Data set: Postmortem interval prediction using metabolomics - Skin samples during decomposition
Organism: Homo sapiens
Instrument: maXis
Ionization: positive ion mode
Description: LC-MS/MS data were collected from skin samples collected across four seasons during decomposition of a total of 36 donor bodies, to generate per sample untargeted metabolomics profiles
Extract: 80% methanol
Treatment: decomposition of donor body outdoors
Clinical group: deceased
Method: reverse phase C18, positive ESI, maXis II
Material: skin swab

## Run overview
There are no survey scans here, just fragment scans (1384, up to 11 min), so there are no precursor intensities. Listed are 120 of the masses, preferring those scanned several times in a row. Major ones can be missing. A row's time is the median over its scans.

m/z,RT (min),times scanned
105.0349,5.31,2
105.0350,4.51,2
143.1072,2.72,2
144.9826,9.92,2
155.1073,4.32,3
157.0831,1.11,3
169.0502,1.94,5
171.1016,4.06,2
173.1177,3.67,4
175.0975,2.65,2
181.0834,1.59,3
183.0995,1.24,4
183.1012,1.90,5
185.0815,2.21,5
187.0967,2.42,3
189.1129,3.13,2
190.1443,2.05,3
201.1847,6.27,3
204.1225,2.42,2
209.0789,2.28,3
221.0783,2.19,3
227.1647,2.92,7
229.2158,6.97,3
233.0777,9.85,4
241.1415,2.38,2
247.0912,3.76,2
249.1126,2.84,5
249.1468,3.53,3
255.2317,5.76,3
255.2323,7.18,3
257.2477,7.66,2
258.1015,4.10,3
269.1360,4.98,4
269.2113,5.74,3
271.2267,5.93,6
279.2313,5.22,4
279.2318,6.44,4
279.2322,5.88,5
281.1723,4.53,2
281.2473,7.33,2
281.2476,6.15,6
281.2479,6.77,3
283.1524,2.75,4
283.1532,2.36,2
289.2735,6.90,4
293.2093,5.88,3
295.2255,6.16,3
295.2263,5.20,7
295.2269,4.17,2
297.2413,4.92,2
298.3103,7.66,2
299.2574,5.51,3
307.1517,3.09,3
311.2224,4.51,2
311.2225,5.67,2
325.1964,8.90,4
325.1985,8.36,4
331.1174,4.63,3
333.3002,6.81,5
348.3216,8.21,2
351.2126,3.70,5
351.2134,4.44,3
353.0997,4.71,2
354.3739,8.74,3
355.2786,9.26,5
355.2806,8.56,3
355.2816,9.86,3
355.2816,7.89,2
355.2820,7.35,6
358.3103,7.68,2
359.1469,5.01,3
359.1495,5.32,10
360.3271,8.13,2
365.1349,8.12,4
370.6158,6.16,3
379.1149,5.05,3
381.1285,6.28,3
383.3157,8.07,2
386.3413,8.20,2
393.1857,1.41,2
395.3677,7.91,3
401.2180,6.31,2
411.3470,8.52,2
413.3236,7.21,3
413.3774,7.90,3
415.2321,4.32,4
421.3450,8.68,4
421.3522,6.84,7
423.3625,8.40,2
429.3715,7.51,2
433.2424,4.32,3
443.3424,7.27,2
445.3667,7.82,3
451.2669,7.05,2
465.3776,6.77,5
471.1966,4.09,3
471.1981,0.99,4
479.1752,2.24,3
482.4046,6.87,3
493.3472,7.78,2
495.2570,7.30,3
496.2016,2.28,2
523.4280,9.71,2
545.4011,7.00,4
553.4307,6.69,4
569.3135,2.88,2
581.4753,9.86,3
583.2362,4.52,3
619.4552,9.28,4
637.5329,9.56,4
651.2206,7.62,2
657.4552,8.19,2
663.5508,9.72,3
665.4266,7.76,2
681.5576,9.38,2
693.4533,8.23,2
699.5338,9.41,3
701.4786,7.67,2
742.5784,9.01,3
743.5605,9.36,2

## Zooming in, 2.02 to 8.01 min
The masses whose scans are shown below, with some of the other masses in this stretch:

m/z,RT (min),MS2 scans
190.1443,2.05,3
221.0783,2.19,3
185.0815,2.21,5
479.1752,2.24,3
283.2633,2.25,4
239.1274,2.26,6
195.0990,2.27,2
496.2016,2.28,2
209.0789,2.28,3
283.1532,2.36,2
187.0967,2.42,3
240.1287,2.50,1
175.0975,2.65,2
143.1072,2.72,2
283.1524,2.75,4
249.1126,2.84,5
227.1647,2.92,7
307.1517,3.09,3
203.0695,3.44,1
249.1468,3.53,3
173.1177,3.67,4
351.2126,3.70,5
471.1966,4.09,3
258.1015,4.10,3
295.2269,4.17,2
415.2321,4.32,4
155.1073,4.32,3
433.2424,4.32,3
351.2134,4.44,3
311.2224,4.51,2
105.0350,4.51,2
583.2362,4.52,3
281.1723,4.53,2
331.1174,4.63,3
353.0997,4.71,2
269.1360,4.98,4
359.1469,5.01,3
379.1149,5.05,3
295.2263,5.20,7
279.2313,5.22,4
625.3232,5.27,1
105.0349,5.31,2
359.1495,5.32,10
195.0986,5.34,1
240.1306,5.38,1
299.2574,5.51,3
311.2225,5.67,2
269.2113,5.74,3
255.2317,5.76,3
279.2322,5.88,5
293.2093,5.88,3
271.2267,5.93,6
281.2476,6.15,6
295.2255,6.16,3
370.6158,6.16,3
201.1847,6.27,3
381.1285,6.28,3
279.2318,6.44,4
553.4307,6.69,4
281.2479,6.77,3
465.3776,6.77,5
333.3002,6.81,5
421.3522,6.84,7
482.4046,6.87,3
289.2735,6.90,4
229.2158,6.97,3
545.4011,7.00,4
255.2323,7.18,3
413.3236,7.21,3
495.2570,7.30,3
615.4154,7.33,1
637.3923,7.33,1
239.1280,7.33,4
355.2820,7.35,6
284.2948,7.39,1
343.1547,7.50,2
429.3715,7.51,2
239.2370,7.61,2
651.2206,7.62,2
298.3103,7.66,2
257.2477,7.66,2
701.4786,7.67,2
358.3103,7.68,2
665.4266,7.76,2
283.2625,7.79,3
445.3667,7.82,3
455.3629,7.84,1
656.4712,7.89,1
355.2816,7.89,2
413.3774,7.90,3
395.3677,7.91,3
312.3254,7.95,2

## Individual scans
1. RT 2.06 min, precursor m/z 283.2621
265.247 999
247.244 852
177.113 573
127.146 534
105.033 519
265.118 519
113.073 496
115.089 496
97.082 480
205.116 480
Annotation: Ion formula probably C18H35O2+.

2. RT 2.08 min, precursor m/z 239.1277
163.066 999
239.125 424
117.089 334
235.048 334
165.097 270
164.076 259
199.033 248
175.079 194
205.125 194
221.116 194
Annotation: Ion formula probably C13H19O4+. This scan alone may not settle the call. Much of the strong signal is not assigned to this ion.

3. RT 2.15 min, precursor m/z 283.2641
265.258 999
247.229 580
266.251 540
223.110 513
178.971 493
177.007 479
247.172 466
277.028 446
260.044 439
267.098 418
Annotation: Ion formula probably C18H35O2+. This scan alone may not settle the call.

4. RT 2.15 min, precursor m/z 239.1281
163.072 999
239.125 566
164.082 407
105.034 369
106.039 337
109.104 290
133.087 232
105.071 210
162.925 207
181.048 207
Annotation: Ion formula C13H19O4+; adduct and structure open. This scan alone may not settle the call.

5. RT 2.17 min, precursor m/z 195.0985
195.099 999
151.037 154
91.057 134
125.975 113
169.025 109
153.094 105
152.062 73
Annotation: Ion formula probably C9H16NaO3+. This ion alone may not settle the call.

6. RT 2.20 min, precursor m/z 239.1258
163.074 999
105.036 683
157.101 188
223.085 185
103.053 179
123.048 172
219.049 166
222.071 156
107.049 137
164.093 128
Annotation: Ion formula C13H19O4+; adduct and structure open. This scan alone may not settle the call.

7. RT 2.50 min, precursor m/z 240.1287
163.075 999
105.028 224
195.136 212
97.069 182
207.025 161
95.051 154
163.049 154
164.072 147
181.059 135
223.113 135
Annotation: Ion formula probably C13H19O4+. What was isolated is the M+1 isotope of that ion.

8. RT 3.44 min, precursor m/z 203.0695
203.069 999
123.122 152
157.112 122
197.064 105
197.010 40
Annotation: Ion formula probably C10H12NaO3+. This ion alone may not settle the call.

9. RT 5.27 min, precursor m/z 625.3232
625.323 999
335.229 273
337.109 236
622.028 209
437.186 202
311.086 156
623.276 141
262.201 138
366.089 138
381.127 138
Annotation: Ion formula probably C30H50NaO12+. This ion alone may not settle the call.

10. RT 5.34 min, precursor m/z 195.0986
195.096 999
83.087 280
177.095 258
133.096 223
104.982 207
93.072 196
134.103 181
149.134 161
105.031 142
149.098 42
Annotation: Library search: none. No confident formula. Small ions: 133.096 C5H13N2O2+, 93.072 C7H9+, 83.087 C6H11+.

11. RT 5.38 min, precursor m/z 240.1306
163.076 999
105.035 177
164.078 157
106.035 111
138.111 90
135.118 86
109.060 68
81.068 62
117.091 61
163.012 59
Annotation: Ion C13H19O4+, likely [M+H]+ of C13H18O4; structure open. What was isolated is the M+1 isotope of that ion.

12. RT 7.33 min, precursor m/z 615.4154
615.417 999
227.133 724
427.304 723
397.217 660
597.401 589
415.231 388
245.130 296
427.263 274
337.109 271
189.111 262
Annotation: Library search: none. Tentative formulas, best first: C34H55N4O6+, score 0.08.

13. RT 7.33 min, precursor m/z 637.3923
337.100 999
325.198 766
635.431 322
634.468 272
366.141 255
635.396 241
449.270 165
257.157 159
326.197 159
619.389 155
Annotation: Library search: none. No confident formula.

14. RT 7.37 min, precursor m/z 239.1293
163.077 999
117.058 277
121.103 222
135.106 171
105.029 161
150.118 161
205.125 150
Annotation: Ion formula C13H19O4+; adduct and structure open. This scan alone may not settle the call. Much of the strong signal is not assigned to this ion.

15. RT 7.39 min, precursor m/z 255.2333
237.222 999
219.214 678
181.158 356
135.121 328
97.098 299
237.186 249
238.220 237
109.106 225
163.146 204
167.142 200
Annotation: Ion formula probably C16H31O2+. Much of the strong signal is not assigned to this ion.

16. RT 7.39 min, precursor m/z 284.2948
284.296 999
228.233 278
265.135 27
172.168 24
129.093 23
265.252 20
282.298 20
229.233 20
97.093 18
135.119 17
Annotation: Ion C18H38NO+, likely [M+H]+ of C18H37NO; structure open.
Peak formulas, by exact mass: 172.168: C10H22NO+; 228.233: C14H30NO+ (C4H8 lost); 284.296: precursor

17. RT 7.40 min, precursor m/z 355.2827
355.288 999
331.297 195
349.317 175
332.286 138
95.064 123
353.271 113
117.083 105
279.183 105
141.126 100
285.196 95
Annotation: Ion formula probably C21H39O4+. This scan alone may not settle the call.

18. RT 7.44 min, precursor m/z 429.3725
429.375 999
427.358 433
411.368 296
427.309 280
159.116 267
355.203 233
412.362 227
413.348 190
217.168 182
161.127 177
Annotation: Ion formula probably C29H49O2+. Much of the strong signal is not assigned to this ion.

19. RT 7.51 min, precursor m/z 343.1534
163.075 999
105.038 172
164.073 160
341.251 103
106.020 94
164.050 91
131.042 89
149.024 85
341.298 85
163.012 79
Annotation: Tentatively Di(propylene glycol) dibenzoate, CC(COCC(C)OC(=O)c1ccccc1)OC(=O)c1ccccc1 (C20H22O5, [M+H]+). This scan alone may not settle the call.
Peak formulas, by exact mass: 149.024: C8H5O3+; 163.075: C10H11O2+
Structure candidates for C20H22O5 [M+H]+, most likely first: Di(propylene glycol) dibenzoate, CC(COCC(C)OC(=O)c1ccccc1)OC(=O)c1ccccc1 59%; 2-(2-benzoyloxypropoxy)propyl benzoate, CC(COC(=O)c1ccccc1)OCC(C)OC(=O)c1ccccc1 7%; 3-(3-benzoyloxypropoxy)propyl benzoate, O=C(OCCCOCCCOC(=O)c1ccccc1)c1ccccc1 5%; other 29%

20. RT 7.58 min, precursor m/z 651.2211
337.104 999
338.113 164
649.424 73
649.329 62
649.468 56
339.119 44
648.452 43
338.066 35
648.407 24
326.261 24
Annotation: Ion formula probably C36H36NaO10+.

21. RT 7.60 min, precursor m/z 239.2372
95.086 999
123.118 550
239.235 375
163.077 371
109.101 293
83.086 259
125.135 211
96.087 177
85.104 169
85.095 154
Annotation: Ion formula C16H31O+; adduct and structure open. This scan alone may not settle the call.
Peak formulas, by exact mass: 83.086: C6H11+; 95.086: C7H11+; 109.101: C8H13+; 123.118: C9H15+; 239.235: precursor

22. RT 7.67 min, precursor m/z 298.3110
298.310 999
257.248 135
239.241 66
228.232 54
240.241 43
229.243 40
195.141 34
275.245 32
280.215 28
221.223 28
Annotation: Ion formula probably C19H40NO+. This scan alone may not settle the call.

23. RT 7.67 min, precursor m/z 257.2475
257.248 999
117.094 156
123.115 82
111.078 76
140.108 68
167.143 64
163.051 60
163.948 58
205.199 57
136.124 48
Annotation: Ion formula probably C16H33O2+. This scan alone may not settle the call.

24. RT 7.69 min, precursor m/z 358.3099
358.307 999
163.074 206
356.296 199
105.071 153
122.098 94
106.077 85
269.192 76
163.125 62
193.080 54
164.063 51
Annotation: Ion formula probably C24H40NO+. This scan alone may not settle the call.

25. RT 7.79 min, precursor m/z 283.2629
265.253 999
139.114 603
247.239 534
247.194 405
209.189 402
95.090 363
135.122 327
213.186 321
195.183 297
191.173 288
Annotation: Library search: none. No confident formula. Losses from the precursor: H2O to 265.253.

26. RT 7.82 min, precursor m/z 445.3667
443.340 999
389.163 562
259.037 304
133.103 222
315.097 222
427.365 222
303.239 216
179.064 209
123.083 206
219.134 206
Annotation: Ion formula probably C29H49O3+. This scan alone may not settle the call. Much of the strong signal is not assigned to this ion.

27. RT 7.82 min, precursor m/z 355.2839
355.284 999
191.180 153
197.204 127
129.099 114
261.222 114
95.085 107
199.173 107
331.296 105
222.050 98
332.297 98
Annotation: Ion formula probably C21H39O4+.

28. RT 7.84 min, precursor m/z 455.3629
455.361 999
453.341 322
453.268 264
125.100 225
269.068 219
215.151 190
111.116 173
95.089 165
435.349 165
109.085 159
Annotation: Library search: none. No confident formula. Small ions: 111.116 C8H15+.

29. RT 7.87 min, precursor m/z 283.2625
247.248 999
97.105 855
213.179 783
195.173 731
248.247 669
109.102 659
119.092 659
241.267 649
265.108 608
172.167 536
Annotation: Ion formula C18H35O2+; adduct and structure open. This scan alone may not settle the call. Much of the strong signal is not assigned to this ion.

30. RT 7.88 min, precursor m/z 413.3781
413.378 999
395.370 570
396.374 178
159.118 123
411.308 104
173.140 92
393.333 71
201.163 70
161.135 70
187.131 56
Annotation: Ion formula probably C29H49O+.
Peak formulas, by exact mass: 159.118: C12H15+; 201.163: C15H21+; 395.370: C29H47+ (H2O lost); 413.378: precursor
Structure candidates for C29H48O [M+H]+, most likely first: CC(C)CCCC(C)C1CCC2(C)C3=CCC4C(C)C(O)CCC4(C)C3=CCC12C 10%; 4,4-dimethyl-8,14-cholestadien-3beta-ol, CC(C)CCCC(C)C1CC=C2C3=C(CCC21C)C1(C)CCC(O)C(C)(C)C1CC3 9%; CC(C)CCCC(C)C1CCC2C3=CC=C4CCC(O)CCC4(C)C(CCC21C)C3 3%; other 78%

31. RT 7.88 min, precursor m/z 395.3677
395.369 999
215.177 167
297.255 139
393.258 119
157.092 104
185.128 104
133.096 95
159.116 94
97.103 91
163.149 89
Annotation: Ion formula probably C29H47+. This scan alone may not settle the call.

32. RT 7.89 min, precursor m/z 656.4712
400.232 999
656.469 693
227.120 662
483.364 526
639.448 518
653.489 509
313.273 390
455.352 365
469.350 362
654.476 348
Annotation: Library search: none. No confident formula. Losses from the precursor: NH3 to 639.448.

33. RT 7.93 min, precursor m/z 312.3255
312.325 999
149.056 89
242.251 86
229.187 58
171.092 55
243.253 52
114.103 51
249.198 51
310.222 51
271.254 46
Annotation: Ion formula C20H42NO+; adduct and structure open. This scan alone may not settle the call.

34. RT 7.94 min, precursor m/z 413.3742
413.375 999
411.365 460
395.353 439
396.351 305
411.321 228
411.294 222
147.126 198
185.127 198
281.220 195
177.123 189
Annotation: Ion formula probably C29H49O+. This scan alone may not settle the call. Much of the strong signal is not assigned to this ion.

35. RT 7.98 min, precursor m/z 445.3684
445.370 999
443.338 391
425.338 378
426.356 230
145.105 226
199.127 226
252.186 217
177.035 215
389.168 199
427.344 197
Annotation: Ion formula probably C29H49O3+. This scan alone may not settle the call. Much of the strong signal is not assigned to this ion.

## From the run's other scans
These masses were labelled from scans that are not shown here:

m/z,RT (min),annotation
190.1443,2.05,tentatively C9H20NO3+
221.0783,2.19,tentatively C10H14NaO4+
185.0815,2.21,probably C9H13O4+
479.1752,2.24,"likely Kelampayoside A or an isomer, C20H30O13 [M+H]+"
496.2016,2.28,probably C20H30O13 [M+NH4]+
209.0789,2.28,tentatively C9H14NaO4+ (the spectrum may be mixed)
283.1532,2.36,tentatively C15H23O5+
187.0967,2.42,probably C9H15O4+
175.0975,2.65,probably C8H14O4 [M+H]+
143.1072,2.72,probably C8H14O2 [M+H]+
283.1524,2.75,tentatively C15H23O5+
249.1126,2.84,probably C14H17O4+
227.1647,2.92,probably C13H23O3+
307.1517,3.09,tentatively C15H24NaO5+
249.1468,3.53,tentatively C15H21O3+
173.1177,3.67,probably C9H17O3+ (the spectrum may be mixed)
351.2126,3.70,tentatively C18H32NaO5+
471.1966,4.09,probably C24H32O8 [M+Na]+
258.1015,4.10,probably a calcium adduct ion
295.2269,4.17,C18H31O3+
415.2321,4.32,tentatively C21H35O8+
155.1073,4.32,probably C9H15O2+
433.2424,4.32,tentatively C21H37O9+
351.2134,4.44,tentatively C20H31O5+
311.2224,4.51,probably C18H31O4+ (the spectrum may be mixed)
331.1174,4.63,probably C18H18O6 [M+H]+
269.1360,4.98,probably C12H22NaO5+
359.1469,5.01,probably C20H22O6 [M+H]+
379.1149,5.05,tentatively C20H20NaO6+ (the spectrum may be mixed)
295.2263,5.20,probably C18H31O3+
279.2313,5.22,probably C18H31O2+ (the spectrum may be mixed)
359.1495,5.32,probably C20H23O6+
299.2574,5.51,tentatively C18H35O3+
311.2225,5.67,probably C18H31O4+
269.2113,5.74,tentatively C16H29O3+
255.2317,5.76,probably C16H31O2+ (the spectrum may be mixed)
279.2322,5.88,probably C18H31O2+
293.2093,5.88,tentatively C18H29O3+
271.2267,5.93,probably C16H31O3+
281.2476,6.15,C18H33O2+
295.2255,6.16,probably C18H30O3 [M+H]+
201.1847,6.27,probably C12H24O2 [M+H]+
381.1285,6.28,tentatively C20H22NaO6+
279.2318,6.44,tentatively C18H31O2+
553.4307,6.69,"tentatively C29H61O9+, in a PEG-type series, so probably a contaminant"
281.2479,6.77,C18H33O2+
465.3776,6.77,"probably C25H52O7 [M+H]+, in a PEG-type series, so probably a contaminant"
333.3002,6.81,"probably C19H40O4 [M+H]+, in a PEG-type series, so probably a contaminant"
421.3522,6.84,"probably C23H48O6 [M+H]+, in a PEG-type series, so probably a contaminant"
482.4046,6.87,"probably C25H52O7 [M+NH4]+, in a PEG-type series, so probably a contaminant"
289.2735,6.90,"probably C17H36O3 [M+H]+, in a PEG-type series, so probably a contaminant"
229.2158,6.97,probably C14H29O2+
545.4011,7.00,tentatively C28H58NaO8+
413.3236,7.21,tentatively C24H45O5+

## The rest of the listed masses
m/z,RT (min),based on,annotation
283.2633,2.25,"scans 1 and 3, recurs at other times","tentatively C18H35O2+ (perhaps background, or a peak's tail)"
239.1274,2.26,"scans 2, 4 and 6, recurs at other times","tentatively C13H19O4+ (the spectrum may be mixed) (perhaps background, or a peak's tail)"
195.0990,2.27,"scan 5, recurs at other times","tentatively C9H16NaO3+ (perhaps background, or a peak's tail)"
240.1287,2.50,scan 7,perhaps an isotope peak of C13H19O4+
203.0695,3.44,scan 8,tentatively C10H12NaO3+
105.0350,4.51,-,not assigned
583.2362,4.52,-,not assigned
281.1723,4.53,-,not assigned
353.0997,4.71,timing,probably [M+Na]+ of the molecule that gives 331.1174 (C18H18O6)
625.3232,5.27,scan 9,tentatively C30H50NaO12+
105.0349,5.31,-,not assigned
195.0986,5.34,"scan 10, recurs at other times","not assigned (perhaps background, or a peak's tail)"
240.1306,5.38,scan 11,perhaps an isotope peak of C13H19O4+
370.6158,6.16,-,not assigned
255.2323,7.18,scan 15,tentatively C16H31O2+ (the spectrum may be mixed)
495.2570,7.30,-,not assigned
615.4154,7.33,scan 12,not assigned
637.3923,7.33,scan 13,not assigned
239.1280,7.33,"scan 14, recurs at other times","probably C13H19O4+ (the spectrum may be mixed) (perhaps background, or a peak's tail)"
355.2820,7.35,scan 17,tentatively C21H39O4+
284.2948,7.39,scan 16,probably C18H37NO [M+H]+
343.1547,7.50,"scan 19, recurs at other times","tentatively Di(propylene glycol) dibenzoate, C20H22O5 [M+H]+, usually a lab contaminant (perhaps background, or a peak's tail)"
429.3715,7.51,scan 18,tentatively C29H49O2+ (the spectrum may be mixed)
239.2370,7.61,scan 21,probably C16H31O+
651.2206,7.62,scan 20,tentatively C36H36NaO10+
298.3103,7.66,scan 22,tentatively C19H40NO+
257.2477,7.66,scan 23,tentatively C16H33O2+
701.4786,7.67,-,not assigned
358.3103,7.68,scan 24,tentatively C24H40NO+
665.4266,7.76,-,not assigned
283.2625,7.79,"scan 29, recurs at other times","probably C18H35O2+ (the spectrum may be mixed) (perhaps background, or a peak's tail)"
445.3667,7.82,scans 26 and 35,tentatively C29H49O3+ (the spectrum may be mixed)
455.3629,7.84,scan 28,not assigned
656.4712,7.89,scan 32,not assigned
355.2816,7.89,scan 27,tentatively C21H39O4+
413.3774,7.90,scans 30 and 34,tentatively C29H49O+
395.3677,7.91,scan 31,tentatively C29H47+
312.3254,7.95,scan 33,probably C20H42NO+

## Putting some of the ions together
- At 4.63 min, 2 masses probably come from one molecule, C18H18O6: 331.1174 [M+H]+ and 353.0997 [M+Na]+.